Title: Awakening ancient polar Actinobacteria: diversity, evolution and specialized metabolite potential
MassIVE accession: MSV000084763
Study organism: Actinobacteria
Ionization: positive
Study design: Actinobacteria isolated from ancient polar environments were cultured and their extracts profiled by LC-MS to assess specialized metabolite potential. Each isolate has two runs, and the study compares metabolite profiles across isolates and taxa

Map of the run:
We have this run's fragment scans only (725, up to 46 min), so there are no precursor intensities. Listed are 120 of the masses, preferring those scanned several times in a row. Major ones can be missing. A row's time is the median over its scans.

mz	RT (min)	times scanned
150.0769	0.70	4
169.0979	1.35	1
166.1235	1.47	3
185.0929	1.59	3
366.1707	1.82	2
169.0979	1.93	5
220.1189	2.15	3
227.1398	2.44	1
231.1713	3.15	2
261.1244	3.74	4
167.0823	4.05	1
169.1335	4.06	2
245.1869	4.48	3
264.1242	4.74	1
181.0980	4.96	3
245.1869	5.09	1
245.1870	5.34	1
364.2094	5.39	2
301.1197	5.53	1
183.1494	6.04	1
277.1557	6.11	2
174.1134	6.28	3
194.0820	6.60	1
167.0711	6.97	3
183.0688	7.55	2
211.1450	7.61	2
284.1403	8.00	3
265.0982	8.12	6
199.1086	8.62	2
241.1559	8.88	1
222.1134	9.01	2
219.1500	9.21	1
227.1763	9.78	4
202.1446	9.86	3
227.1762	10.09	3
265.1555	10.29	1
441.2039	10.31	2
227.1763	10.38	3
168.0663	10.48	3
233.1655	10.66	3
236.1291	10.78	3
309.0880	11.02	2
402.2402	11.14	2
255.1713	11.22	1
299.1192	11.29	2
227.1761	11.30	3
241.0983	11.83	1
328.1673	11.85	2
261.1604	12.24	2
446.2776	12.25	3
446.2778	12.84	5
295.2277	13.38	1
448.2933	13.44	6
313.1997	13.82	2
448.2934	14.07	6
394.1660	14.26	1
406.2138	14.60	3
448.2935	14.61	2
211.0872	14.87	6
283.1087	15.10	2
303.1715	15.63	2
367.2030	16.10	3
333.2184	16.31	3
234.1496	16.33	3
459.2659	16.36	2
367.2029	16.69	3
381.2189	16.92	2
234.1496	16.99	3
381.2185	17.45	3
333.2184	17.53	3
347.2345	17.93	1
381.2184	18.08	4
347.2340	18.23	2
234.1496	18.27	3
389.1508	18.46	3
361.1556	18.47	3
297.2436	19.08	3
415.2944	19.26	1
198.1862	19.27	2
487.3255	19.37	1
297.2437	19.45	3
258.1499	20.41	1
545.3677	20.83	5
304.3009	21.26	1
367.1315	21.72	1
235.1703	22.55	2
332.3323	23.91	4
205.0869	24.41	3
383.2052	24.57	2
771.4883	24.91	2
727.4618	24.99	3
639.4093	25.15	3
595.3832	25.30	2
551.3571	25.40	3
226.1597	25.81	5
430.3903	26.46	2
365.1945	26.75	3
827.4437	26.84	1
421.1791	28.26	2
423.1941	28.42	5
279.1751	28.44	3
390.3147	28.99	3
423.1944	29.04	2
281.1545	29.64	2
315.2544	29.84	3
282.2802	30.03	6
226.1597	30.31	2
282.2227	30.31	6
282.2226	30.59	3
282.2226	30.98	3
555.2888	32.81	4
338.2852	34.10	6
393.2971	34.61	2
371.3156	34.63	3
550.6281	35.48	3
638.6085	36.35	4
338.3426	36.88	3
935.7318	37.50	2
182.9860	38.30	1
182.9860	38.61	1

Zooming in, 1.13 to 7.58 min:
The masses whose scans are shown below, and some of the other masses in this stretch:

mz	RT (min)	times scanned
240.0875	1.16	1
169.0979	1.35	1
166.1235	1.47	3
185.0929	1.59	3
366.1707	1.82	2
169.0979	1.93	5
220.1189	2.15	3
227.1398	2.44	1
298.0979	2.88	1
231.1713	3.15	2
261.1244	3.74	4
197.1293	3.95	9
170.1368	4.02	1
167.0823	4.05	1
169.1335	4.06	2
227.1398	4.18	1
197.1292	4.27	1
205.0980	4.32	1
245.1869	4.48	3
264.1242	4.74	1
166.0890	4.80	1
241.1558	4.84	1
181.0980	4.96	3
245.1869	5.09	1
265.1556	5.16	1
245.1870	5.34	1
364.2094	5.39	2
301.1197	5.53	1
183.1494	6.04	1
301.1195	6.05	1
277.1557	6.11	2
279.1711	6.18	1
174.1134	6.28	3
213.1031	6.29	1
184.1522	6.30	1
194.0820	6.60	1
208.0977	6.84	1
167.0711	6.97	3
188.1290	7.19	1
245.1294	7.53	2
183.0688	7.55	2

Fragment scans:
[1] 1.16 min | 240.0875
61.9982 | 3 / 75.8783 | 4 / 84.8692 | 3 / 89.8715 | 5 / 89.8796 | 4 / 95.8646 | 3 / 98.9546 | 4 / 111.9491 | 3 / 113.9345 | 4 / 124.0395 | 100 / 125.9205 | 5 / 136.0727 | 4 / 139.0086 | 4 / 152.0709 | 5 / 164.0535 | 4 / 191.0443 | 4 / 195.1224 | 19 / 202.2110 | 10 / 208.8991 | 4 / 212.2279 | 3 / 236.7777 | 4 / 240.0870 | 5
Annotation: Tentative composition C11H14NO5+. Estimated probability 0.80.

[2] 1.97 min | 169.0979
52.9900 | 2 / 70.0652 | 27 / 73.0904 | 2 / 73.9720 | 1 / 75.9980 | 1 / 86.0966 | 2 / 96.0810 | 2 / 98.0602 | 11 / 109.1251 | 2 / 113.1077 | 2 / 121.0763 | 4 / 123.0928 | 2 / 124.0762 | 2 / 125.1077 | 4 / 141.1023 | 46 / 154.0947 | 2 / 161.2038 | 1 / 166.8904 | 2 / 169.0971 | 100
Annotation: [M+H]+ of C8H12N2O2; best candidate, uncertain: Cyclo(-Ala-Pro), CC1N=C(O)C2CCCN2C1=O. Estimated probability 0.68.
Structure candidates for C8H12N2O2 [M+H]+, most likely first: Cyclo(-Ala-Pro), CC1N=C(O)C2CCCN2C1=O (68%); CC1C(=O)NC(=O)C2CCCN12 (3%); not listed (29%)

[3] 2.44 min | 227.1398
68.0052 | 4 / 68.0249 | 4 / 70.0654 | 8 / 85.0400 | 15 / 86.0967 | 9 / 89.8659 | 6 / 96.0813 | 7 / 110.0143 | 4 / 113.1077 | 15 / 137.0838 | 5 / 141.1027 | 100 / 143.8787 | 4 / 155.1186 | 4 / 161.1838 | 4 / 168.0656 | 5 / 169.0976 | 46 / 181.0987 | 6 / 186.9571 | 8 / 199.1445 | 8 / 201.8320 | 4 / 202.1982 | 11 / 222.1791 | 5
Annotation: Ion C11H19N2O3+, likely [M+H]+ of C11H18N2O3; structure open. Estimated probability 0.83.

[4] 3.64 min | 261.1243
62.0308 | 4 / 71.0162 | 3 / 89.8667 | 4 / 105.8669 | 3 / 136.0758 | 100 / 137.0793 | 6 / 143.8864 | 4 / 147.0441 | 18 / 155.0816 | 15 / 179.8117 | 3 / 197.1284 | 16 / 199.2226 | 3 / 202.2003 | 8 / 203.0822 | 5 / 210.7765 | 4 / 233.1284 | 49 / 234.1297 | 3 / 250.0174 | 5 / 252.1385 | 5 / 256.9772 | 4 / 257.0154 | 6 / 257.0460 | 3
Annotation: Ion C14H17N2O3+, likely [M+H]+ of C14H16N2O3; structure open. Estimated probability 0.71.
Structure candidates for C14H16N2O3 [M+H]+, most likely first: cyclo(tyrosyl-prolyl), O=C1NC(Cc2ccc(O)cc2)C(=O)N2CCCC12 (15%); not listed (85%)

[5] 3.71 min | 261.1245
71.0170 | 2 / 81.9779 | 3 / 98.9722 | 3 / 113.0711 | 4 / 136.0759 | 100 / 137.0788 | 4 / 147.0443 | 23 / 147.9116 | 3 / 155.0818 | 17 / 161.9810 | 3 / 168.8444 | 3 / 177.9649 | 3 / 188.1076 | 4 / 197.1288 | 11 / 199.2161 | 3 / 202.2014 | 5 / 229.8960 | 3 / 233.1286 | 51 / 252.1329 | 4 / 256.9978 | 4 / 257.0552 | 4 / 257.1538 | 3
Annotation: Ion C14H17N2O3+, likely [M+H]+ of C14H16N2O3; structure open. Estimated probability 0.72.
Structure candidates for C14H16N2O3 [M+H]+, most likely first: cyclo(tyrosyl-prolyl), O=C1NC(Cc2ccc(O)cc2)C(=O)N2CCCC12 (15%); not listed (85%)

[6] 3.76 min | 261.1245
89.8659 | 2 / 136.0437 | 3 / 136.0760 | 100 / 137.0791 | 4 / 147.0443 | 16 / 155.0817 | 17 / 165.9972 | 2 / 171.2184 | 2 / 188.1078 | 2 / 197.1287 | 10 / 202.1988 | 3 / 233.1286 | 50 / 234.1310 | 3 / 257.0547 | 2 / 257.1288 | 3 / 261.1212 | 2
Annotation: Ion C14H17N2O3+, likely [M+H]+ of C14H16N2O3; structure open. Estimated probability 0.72.
Structure candidates for C14H16N2O3 [M+H]+, most likely first: cyclo(tyrosyl-prolyl), O=C1NC(Cc2ccc(O)cc2)C(=O)N2CCCC12 (15%); not listed (85%)

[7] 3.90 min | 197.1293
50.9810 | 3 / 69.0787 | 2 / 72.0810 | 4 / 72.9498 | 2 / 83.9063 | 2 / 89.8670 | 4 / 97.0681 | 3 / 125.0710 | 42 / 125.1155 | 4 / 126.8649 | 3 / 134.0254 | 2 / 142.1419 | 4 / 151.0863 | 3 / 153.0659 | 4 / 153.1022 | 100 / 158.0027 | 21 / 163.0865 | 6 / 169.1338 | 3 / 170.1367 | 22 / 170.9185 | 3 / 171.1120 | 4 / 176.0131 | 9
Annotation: Tentative composition C10H17N2O2+. Estimated probability 0.69.

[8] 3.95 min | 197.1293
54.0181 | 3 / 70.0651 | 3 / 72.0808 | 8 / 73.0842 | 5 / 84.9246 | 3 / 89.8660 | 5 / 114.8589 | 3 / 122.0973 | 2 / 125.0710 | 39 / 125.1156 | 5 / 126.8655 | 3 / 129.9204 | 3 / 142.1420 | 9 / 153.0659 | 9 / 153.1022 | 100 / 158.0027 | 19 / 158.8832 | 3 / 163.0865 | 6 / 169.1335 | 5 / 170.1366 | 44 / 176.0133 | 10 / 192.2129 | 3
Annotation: Tentative composition C10H17N2O2+. Estimated probability 0.69.

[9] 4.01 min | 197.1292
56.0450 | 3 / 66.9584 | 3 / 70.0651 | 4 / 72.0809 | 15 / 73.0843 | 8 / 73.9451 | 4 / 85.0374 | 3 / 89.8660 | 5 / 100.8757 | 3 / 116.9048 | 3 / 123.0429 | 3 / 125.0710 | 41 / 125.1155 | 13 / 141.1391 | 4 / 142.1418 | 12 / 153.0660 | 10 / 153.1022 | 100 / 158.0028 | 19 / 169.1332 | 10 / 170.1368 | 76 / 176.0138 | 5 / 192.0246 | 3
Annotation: Tentative composition C10H17N2O2+. Estimated probability 0.69.

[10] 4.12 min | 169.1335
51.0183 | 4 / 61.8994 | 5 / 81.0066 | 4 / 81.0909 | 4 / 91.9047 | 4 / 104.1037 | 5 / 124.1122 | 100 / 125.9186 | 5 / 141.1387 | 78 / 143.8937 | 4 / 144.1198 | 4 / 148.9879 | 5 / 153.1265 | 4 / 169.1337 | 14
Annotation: Ion C9H17N2O+, likely [M+H]+ of C9H16N2O; structure open. This scan alone may not settle the call. Estimated probability 0.75.

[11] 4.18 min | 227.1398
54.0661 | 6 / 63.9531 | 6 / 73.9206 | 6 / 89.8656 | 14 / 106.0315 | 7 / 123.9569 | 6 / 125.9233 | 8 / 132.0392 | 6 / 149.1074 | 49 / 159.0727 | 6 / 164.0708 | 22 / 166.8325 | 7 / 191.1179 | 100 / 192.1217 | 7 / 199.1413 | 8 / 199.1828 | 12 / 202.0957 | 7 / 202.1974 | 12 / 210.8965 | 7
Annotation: Tentative composition C11H19N2O3+. Estimated probability 0.89.

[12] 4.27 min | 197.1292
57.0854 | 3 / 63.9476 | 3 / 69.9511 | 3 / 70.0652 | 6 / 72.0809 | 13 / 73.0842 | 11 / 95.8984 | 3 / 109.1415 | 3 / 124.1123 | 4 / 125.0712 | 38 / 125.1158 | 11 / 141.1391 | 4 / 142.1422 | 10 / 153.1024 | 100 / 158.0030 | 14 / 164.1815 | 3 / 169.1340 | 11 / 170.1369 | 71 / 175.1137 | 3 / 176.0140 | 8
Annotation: Tentative composition C10H17N2O2+. Estimated probability 0.69.

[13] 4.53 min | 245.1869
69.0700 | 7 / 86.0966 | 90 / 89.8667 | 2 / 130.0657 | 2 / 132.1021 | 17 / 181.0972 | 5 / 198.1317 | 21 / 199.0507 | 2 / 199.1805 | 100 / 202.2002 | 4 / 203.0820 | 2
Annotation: [M+H]+ of C12H24N2O3; a weak lead is Isoleucylisoleucine, CCC(C)C(N)C(=O)NC(C(=O)O)C(C)CC or something close to it. Estimated probability 0.50. Likely class: Carboxylic acids and derivatives.
Structure candidates for C12H24N2O3 [M+H]+, most likely first: H-Leu-Ile-OH, CCC(C)C(NC(=O)C(N)CC(C)C)C(=O)O (7%); Isoleucylisoleucine, CCC(C)C(N)C(=O)NC(C(=O)O)C(C)CC (7%); Leucylleucine, CC(C)CC(N)C(=O)NC(CC(C)C)C(=O)O (5%); H-Ile-Leu-OH, CCC(C)C(N)C(=O)NC(CC(C)C)C(=O)O (4%); not listed (77%)

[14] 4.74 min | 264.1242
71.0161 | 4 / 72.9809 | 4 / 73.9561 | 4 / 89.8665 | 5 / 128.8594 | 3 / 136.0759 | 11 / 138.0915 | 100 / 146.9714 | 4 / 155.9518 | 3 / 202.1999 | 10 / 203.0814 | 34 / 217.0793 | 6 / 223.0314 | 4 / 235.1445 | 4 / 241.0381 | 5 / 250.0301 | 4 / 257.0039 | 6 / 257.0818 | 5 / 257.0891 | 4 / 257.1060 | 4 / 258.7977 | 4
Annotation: Ion C14H18NO4+, likely [M+H]+ of C14H17NO4; structure open. Estimated probability 0.83.

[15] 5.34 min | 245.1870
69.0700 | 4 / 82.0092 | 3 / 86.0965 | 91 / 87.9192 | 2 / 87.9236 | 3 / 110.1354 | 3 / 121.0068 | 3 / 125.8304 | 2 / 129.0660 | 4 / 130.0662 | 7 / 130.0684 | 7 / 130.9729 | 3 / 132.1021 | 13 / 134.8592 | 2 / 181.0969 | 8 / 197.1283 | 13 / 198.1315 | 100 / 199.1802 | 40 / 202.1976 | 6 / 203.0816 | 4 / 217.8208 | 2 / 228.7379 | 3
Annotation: Ion C12H25N2O3+, likely [M+H]+ of C12H24N2O3; structure open. Estimated probability 0.92. Likely class: Carboxylic acids and derivatives. This scan alone may not settle the call.
Structure candidates for C12H24N2O3 [M+H]+, most likely first: H-Leu-Ile-OH, CCC(C)C(NC(=O)C(N)CC(C)C)C(=O)O (6%); Isoleucylisoleucine, CCC(C)C(N)C(=O)NC(C(=O)O)C(C)CC (6%); Leucylleucine, CC(C)CC(N)C(=O)NC(CC(C)C)C(=O)O (5%); H-Ile-Leu-OH, CCC(C)C(N)C(=O)NC(CC(C)C)C(=O)O (4%); not listed (79%)

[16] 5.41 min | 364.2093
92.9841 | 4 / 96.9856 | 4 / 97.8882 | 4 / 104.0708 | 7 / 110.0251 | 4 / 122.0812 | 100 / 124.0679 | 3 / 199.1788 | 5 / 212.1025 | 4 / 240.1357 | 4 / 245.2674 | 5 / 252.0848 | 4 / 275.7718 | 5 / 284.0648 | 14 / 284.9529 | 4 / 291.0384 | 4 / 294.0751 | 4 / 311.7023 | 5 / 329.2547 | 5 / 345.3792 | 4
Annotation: Small ions: 122.0812 C4H12NO3+, 104.0708 C4H10NO2+.

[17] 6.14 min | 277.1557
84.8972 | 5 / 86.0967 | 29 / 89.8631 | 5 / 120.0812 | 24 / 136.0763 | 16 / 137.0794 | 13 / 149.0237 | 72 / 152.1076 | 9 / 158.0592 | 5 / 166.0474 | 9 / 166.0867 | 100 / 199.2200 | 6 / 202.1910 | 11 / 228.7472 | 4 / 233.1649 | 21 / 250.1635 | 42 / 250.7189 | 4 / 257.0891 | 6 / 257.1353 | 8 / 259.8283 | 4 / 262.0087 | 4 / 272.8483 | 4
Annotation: Tentative composition C15H21N2O3+. Estimated probability 0.80. Likely class: Carboxylic acids and derivatives.

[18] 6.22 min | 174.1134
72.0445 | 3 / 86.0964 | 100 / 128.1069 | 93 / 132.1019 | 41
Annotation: [M+H]+ of C8H15NO3; a weak lead is N-acetyl-l-leucine, CC(=O)NC(CC(C)C)C(=O)O or something close to it. Estimated probability 0.63. Likely class: Carboxylic acids and derivatives.

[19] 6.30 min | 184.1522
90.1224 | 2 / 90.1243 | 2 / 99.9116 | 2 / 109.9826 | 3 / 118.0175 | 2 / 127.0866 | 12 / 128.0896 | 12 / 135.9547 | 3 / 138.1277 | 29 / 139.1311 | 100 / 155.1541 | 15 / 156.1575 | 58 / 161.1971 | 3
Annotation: Precursor loses CO to 156.1575, CH3NO to 139.1311, C4H8 to 128.0896.

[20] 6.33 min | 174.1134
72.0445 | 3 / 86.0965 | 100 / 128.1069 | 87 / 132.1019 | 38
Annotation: [M+H]+ of C8H15NO3; a weak lead is N-acetyl-l-leucine, CC(=O)NC(CC(C)C)C(=O)O or something close to it. Estimated probability 0.63. Likely class: Carboxylic acids and derivatives.

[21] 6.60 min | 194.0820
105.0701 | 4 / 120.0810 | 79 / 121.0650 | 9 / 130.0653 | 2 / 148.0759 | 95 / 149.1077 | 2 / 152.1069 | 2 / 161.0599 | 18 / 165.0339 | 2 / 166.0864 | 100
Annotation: Likely N-Formyl-phenylalanine, O=CNC(Cc1ccccc1)C(=O)O (C10H11NO3, [M+H]+). Estimated probability 0.76.
Structure candidates for C10H11NO3 [M+H]+, most likely first: N-Formyl-phenylalanine, O=CNC(Cc1ccccc1)C(=O)O (76%); N-formyl-2-hydroxy-3-phenylpropanamide, O=CNC(=O)C(O)Cc1ccccc1 (3%); not listed (21%)

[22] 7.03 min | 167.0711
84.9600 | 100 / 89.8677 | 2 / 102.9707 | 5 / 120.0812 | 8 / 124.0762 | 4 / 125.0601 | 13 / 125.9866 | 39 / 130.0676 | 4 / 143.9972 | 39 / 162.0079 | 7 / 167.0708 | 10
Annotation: Likely calcium adduct ion: CaC3H15N2O3+. Estimated probability 0.67.

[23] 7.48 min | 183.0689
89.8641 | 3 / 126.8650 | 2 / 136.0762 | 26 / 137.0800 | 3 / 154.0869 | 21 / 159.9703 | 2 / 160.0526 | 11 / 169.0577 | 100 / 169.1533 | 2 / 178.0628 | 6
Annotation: Unknown.

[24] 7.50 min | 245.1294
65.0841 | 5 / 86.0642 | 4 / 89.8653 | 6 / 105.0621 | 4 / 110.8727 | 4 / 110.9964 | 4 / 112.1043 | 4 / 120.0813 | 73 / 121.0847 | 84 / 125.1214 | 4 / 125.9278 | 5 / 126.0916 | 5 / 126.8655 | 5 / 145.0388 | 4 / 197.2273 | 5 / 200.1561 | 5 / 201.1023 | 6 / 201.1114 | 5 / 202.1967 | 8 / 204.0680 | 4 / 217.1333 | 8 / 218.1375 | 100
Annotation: Ion C14H17N2O2+, likely [M+H]+ of C14H16N2O2; structure open. Some main peaks are unassigned, so the spectrum may be mixed.

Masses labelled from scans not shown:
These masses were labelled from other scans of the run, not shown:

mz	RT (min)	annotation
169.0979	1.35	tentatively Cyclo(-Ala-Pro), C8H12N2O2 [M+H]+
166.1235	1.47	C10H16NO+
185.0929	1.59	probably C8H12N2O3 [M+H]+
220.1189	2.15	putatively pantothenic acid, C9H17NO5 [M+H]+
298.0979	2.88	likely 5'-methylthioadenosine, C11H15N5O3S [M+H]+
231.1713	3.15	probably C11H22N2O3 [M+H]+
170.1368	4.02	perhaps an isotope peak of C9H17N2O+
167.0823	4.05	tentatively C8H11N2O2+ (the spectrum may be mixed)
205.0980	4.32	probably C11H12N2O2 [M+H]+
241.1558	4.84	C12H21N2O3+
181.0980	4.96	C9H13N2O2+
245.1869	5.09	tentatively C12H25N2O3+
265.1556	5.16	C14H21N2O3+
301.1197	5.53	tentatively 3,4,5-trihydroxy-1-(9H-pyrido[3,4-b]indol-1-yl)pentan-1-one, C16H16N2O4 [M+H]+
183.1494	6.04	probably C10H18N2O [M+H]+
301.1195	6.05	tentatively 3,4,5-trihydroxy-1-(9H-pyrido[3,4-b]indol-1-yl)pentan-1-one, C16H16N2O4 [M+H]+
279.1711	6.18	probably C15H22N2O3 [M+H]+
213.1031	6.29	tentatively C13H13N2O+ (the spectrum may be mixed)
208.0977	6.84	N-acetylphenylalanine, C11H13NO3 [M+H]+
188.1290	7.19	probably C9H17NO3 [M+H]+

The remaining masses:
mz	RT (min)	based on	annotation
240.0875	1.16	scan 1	tentatively C11H14NO5+
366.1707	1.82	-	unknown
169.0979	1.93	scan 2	tentatively Cyclo(-Ala-Pro), C8H12N2O2 [M+H]+
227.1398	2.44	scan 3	probably C11H18N2O3 [M+H]+
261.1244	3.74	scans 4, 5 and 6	probably C14H16N2O3 [M+H]+
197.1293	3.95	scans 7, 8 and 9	tentatively C10H17N2O2+
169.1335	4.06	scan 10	probably C9H16N2O [M+H]+
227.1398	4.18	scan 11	tentatively C11H19N2O3+
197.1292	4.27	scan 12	tentatively C10H17N2O2+
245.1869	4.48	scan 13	tentatively Isoleucylisoleucine or an isomer, C12H24N2O3 [M+H]+
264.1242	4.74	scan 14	probably C14H17NO4 [M+H]+
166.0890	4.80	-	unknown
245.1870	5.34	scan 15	probably C12H24N2O3 [M+H]+
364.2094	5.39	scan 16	unknown
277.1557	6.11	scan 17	tentatively C15H21N2O3+
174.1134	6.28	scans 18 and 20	tentatively N-acetyl-l-leucine or an isomer, C8H15NO3 [M+H]+
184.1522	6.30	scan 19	unknown
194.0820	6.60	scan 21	likely N-Formyl-phenylalanine, C10H11NO3 [M+H]+
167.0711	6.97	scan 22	probably a calcium adduct ion
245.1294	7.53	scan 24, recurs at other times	probably C14H16N2O2 [M+H]+ (the spectrum may be mixed) (perhaps background, or a peak's tail)
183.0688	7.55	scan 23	unknown